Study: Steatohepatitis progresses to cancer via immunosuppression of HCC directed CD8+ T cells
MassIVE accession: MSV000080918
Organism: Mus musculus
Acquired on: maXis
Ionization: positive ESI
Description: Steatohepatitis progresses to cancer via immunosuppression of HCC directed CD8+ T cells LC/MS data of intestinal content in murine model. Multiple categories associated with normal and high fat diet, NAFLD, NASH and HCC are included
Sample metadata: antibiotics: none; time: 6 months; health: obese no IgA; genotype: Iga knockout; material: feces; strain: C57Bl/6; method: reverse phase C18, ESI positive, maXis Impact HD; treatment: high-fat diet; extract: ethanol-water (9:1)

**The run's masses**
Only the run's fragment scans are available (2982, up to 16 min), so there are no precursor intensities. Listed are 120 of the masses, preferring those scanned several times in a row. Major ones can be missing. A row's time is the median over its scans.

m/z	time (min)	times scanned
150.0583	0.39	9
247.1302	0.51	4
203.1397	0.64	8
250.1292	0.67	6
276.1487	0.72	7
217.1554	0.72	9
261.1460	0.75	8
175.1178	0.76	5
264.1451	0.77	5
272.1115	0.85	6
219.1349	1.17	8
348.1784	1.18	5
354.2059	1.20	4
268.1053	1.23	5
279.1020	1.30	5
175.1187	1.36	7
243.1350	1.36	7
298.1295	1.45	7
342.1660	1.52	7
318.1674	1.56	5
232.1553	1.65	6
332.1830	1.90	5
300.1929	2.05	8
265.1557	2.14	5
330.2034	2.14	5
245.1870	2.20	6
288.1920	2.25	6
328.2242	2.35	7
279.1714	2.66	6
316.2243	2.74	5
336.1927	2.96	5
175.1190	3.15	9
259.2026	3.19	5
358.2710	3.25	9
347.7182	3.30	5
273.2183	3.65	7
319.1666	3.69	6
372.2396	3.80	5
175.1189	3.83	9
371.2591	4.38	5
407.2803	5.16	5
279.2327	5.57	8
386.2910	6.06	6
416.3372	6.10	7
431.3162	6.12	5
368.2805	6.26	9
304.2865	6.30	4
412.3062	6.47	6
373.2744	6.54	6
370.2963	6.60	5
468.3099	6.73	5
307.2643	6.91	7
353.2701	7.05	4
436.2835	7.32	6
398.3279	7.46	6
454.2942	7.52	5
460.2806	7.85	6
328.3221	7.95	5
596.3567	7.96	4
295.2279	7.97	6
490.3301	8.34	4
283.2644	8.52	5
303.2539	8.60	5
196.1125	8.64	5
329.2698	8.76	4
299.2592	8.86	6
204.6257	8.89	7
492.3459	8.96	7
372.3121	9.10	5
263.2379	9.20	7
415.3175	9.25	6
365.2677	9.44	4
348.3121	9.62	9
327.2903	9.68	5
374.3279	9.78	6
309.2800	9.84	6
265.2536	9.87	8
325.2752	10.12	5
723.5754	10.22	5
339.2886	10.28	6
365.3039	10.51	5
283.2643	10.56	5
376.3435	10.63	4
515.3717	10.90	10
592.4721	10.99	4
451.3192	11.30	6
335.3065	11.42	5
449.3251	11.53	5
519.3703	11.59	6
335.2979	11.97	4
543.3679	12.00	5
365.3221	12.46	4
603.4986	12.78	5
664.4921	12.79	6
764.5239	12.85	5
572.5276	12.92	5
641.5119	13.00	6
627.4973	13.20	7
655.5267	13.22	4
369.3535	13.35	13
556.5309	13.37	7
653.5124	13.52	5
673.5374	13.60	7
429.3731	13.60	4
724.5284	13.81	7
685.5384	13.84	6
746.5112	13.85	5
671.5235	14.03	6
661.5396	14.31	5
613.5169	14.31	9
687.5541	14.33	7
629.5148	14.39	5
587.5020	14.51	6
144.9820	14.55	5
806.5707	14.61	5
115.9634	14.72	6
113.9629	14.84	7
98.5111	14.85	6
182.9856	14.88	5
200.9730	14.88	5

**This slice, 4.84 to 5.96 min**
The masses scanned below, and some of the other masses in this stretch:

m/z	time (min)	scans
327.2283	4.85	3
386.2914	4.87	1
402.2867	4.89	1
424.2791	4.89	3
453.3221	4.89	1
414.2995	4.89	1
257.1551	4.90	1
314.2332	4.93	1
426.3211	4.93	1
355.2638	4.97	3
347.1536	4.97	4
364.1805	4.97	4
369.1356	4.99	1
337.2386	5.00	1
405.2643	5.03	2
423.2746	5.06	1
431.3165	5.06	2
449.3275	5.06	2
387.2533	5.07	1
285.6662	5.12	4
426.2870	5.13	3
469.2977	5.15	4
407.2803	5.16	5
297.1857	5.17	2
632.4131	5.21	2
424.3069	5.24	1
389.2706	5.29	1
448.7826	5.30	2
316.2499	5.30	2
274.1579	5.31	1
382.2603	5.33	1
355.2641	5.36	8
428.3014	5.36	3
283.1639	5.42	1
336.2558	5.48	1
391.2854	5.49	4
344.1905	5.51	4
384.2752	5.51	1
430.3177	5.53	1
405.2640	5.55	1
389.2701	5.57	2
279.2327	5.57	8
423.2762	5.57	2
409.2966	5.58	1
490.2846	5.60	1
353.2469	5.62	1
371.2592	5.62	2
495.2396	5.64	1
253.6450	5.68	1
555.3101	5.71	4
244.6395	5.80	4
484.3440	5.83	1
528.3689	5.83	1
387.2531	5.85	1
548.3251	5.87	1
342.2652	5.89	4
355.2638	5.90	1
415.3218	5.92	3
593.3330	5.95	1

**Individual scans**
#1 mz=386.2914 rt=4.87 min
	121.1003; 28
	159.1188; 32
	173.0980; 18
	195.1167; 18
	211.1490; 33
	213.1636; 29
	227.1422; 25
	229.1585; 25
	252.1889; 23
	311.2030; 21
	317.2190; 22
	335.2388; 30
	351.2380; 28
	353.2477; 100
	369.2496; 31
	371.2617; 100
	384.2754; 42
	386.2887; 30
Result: Low-mass fragments fit 121.1003 C9H13+.

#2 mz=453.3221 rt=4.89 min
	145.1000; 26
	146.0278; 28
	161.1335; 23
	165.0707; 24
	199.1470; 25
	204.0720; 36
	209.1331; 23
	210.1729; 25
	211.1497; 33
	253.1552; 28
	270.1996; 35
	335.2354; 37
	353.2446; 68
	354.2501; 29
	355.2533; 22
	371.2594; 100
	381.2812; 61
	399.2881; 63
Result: Neutral losses: 3 H2O to 399.2881.

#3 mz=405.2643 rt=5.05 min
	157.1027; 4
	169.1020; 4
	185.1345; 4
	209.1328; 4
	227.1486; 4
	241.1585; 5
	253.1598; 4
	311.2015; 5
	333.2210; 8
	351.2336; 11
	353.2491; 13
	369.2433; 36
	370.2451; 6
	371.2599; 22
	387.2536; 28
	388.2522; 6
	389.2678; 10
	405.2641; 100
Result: The ion is C24H37O5+. Class: Steroids and steroid derivatives.
Peaks: 405.2641 precursor | 387.2536 C24H35O4+ (loss of H2O) | 369.2433 C24H33O3+ (loss of 2 H2O) | 351.2336 C24H31O2+ (loss of 3 H2O) | 333.2210 C24H29O+ | 311.2015 C21H27O2+ | 241.1585 C17H21O+ | 209.1328 C16H17+ | 169.1020 C13H13+

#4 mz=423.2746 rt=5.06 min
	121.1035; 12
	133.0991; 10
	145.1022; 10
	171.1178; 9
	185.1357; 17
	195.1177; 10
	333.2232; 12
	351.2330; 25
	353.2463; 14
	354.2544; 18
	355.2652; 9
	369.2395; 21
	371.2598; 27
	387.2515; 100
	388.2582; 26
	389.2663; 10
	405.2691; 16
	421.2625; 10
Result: The ion is C24H39O6+.
Possible structures for C24H38O6 [M+H]+ (probability): 11% CC(CCC(=O)O)C1CCC2C3C(O)CC4CC(O)CCC4(C)C3C(=O)C(O)C12C | 5% CC(CCC(=O)O)C1CCC2C3C(O)C(=O)C4CC(O)CCC4(C)C3CC(O)C12C | 84% none of these
Peaks: 388.2582 C24H36O4+• | 387.2515 C24H35O4+ (loss of 2 H2O) | 351.2330 C24H31O2+ | 195.1177 C15H15+

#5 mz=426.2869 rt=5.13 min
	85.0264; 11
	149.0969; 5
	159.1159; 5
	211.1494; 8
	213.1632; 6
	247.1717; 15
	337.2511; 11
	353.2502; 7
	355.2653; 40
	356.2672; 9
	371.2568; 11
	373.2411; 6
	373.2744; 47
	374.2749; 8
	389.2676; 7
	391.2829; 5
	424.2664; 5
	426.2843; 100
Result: Low-mass fragments fit 159.1159 C12H15+, 149.0969 C10H13O+.

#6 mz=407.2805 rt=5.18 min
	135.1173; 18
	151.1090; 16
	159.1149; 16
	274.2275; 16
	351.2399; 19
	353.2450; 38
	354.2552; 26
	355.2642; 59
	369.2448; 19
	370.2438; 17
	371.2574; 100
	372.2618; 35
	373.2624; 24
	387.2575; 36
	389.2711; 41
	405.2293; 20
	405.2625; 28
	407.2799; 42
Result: Ion C24H39O5+, likely [M+H]+ of C24H38O5; structure open.

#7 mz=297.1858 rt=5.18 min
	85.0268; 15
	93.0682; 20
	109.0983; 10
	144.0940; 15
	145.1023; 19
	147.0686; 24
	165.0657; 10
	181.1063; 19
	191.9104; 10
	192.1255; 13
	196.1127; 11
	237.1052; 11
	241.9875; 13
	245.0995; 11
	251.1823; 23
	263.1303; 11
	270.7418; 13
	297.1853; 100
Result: Ion formula probably C20H25O2+. This scan alone may not settle the call. Much of the strong signal is not assigned to this ion.

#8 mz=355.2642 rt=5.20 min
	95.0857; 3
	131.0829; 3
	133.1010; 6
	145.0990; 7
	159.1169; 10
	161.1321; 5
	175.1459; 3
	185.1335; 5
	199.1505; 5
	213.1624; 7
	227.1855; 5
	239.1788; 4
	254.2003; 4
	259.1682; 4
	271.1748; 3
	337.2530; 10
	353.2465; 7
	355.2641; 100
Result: The ion is C24H35O2+.

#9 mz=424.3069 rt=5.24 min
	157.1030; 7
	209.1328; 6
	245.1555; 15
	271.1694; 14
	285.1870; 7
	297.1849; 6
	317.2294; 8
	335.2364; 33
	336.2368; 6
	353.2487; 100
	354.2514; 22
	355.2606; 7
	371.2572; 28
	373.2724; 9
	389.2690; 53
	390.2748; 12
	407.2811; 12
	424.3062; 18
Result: Comes out with scan 6, and the two masses fit one molecule, C24H38O5, as [M+H]+ there and [M+NH4]+ here. [M+NH4]+ of C24H38O5; best candidate, uncertain: 7-Ketodeoxycholic acid, CC(CCC(=O)O)C1CCC2C3C(=O)CC4CC(O)CCC4(C)C3CC(O)C12C. Class: Steroids and steroid derivatives.
Possible structures for C24H38O5 [M+NH4]+ (probability): 65% 7-Ketodeoxycholic acid, CC(CCC(=O)O)C1CCC2C3C(=O)CC4CC(O)CCC4(C)C3CC(O)C12C | 35% none of these
Peaks: 424.3062 precursor | 407.2811 C24H39O5+ (loss of NH3) | 389.2690 C24H37O4+ (loss of H2O + NH3) | 371.2572 C24H35O3+ (loss of 2 H2O + NH3) | 353.2487 C24H33O2+ | 335.2364 C24H31O+ | 209.1328 C16H17+

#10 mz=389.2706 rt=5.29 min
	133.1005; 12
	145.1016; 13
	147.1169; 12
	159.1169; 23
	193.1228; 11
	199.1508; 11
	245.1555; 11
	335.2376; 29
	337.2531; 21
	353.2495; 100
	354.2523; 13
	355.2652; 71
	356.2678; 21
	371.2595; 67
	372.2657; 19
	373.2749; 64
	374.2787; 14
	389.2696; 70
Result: The ion is C24H37O4+.

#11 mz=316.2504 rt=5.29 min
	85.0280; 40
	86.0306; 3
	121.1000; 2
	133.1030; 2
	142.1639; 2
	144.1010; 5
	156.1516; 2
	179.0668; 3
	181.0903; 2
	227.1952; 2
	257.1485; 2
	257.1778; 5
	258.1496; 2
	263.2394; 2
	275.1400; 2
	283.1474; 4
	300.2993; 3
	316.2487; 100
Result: The ion is C17H34NO4+. Class: Fatty Acyls.
Peaks: 316.2487 precursor | 144.1010 C7H14NO2+ | 121.1000 C9H13+ | 85.0280 C4H5O2+

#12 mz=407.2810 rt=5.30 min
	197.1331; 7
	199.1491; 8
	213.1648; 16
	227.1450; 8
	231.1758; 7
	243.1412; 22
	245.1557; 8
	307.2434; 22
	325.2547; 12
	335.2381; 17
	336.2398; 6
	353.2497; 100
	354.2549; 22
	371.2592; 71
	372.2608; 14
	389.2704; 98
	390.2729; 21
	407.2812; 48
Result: Appears at about the same time as scan 9, and together they fit one molecule, C24H38O5, as [M+NH4]+ there and [M+H]+ here. Without that clue: [M+H]+ of C24H38O5; best candidate, uncertain: 3-alpha-7-beta-12-keto, CC(CCC(=O)O)C1CCC2C3C(O)CC4CC(O)CCC4(C)C3CC(=O)C12C. Class: Steroids and steroid derivatives.
Possible structures for C24H38O5 [M+H]+ (probability): 57% 3-alpha-7-beta-12-keto, CC(CCC(=O)O)C1CCC2C3C(O)CC4CC(O)CCC4(C)C3CC(=O)C12C | 5% 3alpha,12beta-Dihydroxy-11-oxo-5beta-cholan-24-oic Acid, CC(CCC(=O)O)C1CCC2C3CCC4CC(O)CCC4(C)C3C(=O)C(O)C12C | 4% CC(CCC(=O)O)C1CC(=O)C2C3CCC4CC(O)CCC4(C)C3CC(O)C12C | 34% none of these
Peaks: 407.2812 precursor | 389.2704 C24H37O4+ (loss of H2O) | 371.2592 C24H35O3+ (loss of 2 H2O) | 335.2381 C24H31O+ | 307.2434 C23H31+ | 213.1648 C16H21+ | 199.1491 C15H19+ | 197.1331 C15H17+

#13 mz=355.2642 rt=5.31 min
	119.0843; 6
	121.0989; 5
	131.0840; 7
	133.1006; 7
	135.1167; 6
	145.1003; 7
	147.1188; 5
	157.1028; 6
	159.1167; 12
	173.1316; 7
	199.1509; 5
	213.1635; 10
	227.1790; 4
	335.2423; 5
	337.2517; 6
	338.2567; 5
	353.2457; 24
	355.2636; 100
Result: The ion is C24H35O2+.

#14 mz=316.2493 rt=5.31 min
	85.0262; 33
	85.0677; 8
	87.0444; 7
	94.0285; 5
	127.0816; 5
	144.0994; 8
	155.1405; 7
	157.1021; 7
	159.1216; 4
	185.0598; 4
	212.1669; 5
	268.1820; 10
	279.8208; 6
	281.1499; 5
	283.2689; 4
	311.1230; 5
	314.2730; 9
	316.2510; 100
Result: Low-mass fragments fit 87.0444 C4H7O2+.

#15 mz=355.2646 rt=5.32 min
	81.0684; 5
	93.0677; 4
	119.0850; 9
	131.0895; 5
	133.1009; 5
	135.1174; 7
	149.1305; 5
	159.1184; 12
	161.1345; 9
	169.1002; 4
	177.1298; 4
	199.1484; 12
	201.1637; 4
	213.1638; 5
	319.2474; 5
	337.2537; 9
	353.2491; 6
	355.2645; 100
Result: The ion is C24H35O2+.

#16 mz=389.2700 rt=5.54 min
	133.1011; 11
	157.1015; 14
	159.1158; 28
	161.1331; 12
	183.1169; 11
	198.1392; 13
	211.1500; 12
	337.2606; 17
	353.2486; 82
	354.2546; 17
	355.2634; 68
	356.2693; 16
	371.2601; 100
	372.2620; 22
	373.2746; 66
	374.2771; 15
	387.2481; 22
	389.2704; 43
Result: The ion is C24H37O4+.

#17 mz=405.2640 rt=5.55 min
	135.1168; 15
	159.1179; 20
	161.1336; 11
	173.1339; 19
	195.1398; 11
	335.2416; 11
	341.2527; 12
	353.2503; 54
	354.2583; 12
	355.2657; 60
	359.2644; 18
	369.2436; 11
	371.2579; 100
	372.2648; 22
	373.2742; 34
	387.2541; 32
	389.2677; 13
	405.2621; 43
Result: The ion is C24H37O5+. This scan alone may not settle the call.

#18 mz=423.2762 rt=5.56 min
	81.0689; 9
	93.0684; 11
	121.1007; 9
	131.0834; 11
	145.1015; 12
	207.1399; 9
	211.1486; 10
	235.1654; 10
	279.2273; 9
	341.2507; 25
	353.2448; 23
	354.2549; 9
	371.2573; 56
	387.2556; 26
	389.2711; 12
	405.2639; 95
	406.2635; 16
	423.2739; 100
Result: The ion is C24H39O6+. This scan alone may not settle the call.

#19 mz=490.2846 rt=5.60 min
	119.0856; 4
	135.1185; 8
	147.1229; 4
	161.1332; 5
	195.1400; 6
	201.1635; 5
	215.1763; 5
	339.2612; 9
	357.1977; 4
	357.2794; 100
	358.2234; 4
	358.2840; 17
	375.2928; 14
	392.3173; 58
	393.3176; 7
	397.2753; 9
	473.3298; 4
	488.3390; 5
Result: The ion is C24H44NO7S+.

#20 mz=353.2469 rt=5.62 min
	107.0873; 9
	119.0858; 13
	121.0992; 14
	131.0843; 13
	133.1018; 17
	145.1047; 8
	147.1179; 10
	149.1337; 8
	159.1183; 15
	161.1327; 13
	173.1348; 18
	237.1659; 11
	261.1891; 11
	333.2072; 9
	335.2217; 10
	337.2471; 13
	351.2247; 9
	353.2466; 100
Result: Ion formula probably C24H33O2+. Possibly formed in the source.

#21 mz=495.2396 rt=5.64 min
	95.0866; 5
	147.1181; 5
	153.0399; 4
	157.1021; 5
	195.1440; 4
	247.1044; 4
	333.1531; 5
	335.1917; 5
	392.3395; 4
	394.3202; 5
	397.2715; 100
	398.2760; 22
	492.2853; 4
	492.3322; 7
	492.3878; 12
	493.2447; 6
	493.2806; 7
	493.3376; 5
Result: Ion formula probably C24H40NaO7S+.
Peaks: 397.2715 C24H38NaO3+ (loss of H2O4S) | 153.0399 C4H9O6+

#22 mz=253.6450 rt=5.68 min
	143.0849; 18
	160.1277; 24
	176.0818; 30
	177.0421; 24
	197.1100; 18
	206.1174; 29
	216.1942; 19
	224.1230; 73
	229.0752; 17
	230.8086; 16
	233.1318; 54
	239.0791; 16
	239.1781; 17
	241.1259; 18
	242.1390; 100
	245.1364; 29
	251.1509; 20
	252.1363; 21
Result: Unknown.

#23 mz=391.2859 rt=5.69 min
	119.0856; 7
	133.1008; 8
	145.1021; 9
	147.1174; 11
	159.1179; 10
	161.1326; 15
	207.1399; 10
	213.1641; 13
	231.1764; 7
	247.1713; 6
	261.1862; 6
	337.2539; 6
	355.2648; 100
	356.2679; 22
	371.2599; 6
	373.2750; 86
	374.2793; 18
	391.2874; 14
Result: The ion is C24H39O4+. Class: Steroids and steroid derivatives.
Peaks: 391.2874 precursor | 373.2750 C24H37O3+ (loss of H2O) | 355.2648 C24H35O2+ (loss of 2 H2O) | 337.2539 C24H33O+ (loss of 3 H2O) | 261.1862 C17H25O2+ | 213.1641 C16H21+ | 161.1326 C12H17+ | 147.1174 C11H15+ | 133.1008 C10H13+ | 119.0856 C9H11+

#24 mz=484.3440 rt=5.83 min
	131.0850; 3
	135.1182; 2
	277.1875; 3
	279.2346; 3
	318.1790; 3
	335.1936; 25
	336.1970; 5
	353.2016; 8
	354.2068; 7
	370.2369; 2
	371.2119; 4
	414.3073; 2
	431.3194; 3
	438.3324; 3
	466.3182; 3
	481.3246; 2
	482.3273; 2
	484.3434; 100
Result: Low-mass fragments fit 131.0850 C10H11+.

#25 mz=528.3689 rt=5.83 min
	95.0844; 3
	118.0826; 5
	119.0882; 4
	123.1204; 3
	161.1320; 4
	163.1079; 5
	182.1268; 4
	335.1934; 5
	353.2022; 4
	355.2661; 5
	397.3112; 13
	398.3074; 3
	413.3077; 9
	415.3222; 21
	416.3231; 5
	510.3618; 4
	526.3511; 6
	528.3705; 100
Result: Low-mass fragments fit 161.1320 C12H17+.

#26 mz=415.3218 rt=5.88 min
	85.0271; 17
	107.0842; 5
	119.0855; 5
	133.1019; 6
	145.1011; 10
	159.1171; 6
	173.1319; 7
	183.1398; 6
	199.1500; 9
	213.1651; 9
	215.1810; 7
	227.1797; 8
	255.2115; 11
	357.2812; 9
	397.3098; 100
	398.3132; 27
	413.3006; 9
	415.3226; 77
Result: The ion is C27H43O3+. Class: Steroids and steroid derivatives.
Peaks: 415.3226 precursor | 397.3098 C27H41O2+ (loss of H2O) | 255.2115 C19H27+ | 227.1797 C17H23+ | 173.1319 C13H17+ | 159.1171 C12H15+ | 145.1011 C11H13+ | 133.1019 C10H13+ | 119.0855 C9H11+

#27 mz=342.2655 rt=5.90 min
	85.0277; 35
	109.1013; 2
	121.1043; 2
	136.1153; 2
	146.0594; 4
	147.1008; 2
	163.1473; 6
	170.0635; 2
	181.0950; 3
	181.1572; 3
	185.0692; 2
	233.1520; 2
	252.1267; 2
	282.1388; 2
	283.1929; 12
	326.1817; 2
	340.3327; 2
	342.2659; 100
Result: The ion is C19H36NO4+. Class: Fatty Acyls.
Peaks: 342.2659 precursor | 163.1473 C12H19+ | 147.1008 C7H15O3+ | 146.0594 C9H8NO+ | 109.1013 C8H13+ | 85.0277 C4H5O2+

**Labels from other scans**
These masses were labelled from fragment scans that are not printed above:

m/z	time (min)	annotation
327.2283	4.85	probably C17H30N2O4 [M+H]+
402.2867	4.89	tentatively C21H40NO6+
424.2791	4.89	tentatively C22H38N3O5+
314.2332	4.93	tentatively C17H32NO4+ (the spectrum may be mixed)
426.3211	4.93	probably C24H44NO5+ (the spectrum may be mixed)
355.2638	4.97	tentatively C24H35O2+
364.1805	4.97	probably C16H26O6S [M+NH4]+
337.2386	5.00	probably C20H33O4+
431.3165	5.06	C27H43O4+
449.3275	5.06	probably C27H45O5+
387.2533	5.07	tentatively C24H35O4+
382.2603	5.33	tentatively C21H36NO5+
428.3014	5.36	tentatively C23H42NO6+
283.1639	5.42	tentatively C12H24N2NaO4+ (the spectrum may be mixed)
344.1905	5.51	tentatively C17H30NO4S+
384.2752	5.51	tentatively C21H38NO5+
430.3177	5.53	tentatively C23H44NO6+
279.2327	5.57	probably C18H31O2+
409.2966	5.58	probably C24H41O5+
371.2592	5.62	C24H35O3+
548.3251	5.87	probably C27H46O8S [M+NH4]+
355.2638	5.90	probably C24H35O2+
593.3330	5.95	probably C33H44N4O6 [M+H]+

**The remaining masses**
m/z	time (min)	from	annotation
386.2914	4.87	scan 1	unlabelled
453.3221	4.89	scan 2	unlabelled
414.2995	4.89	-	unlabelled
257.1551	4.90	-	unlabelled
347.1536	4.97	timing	probably [M+H]+ of the molecule that gives 364.1805 (C16H26O6S)
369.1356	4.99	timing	probably [M+Na]+ of the molecule that gives 364.1805 (C16H26O6S)
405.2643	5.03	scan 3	C24H37O5+
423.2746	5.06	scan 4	C24H39O6+
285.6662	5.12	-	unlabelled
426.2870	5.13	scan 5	unlabelled
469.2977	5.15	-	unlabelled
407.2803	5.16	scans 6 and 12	tentatively 3-alpha-7-beta-12-keto, C24H38O5 [M+H]+
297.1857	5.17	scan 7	tentatively C20H25O2+ (the spectrum may be mixed)
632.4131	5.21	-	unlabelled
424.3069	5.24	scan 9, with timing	tentatively 7-Ketodeoxycholic acid, C24H38O5 [M+NH4]+, though it may just be [M+NH4]+ of the molecule that gives 407.2803 (tentatively 3-alpha-7-beta-12-keto)
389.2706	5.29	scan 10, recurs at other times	probably C24H37O4+ (perhaps background, or a peak's tail)
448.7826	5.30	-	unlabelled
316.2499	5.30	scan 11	C17H34NO4+
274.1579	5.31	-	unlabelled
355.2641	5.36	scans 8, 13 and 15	probably C24H35O2+
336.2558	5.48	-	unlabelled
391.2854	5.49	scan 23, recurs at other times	C24H39O4+ (perhaps background, or a peak's tail)
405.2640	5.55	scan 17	probably C24H37O5+
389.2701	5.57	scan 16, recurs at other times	probably C24H37O4+ (perhaps background, or a peak's tail)
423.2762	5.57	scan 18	probably C24H39O6+
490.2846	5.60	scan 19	probably C24H44NO7S+
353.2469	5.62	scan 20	tentatively C24H33O2+
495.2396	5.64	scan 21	tentatively C24H40NaO7S+
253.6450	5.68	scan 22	unlabelled
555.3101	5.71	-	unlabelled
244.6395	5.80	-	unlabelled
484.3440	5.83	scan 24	unlabelled
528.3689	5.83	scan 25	unlabelled
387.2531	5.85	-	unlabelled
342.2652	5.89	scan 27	C19H36NO4+
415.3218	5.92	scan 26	C27H43O3+

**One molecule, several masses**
- At 4.97 min, 3 masses probably come from one molecule, C16H26O6S: 364.1805 [M+NH4]+, 347.1536 [M+H]+ and 369.1356 [M+Na]+.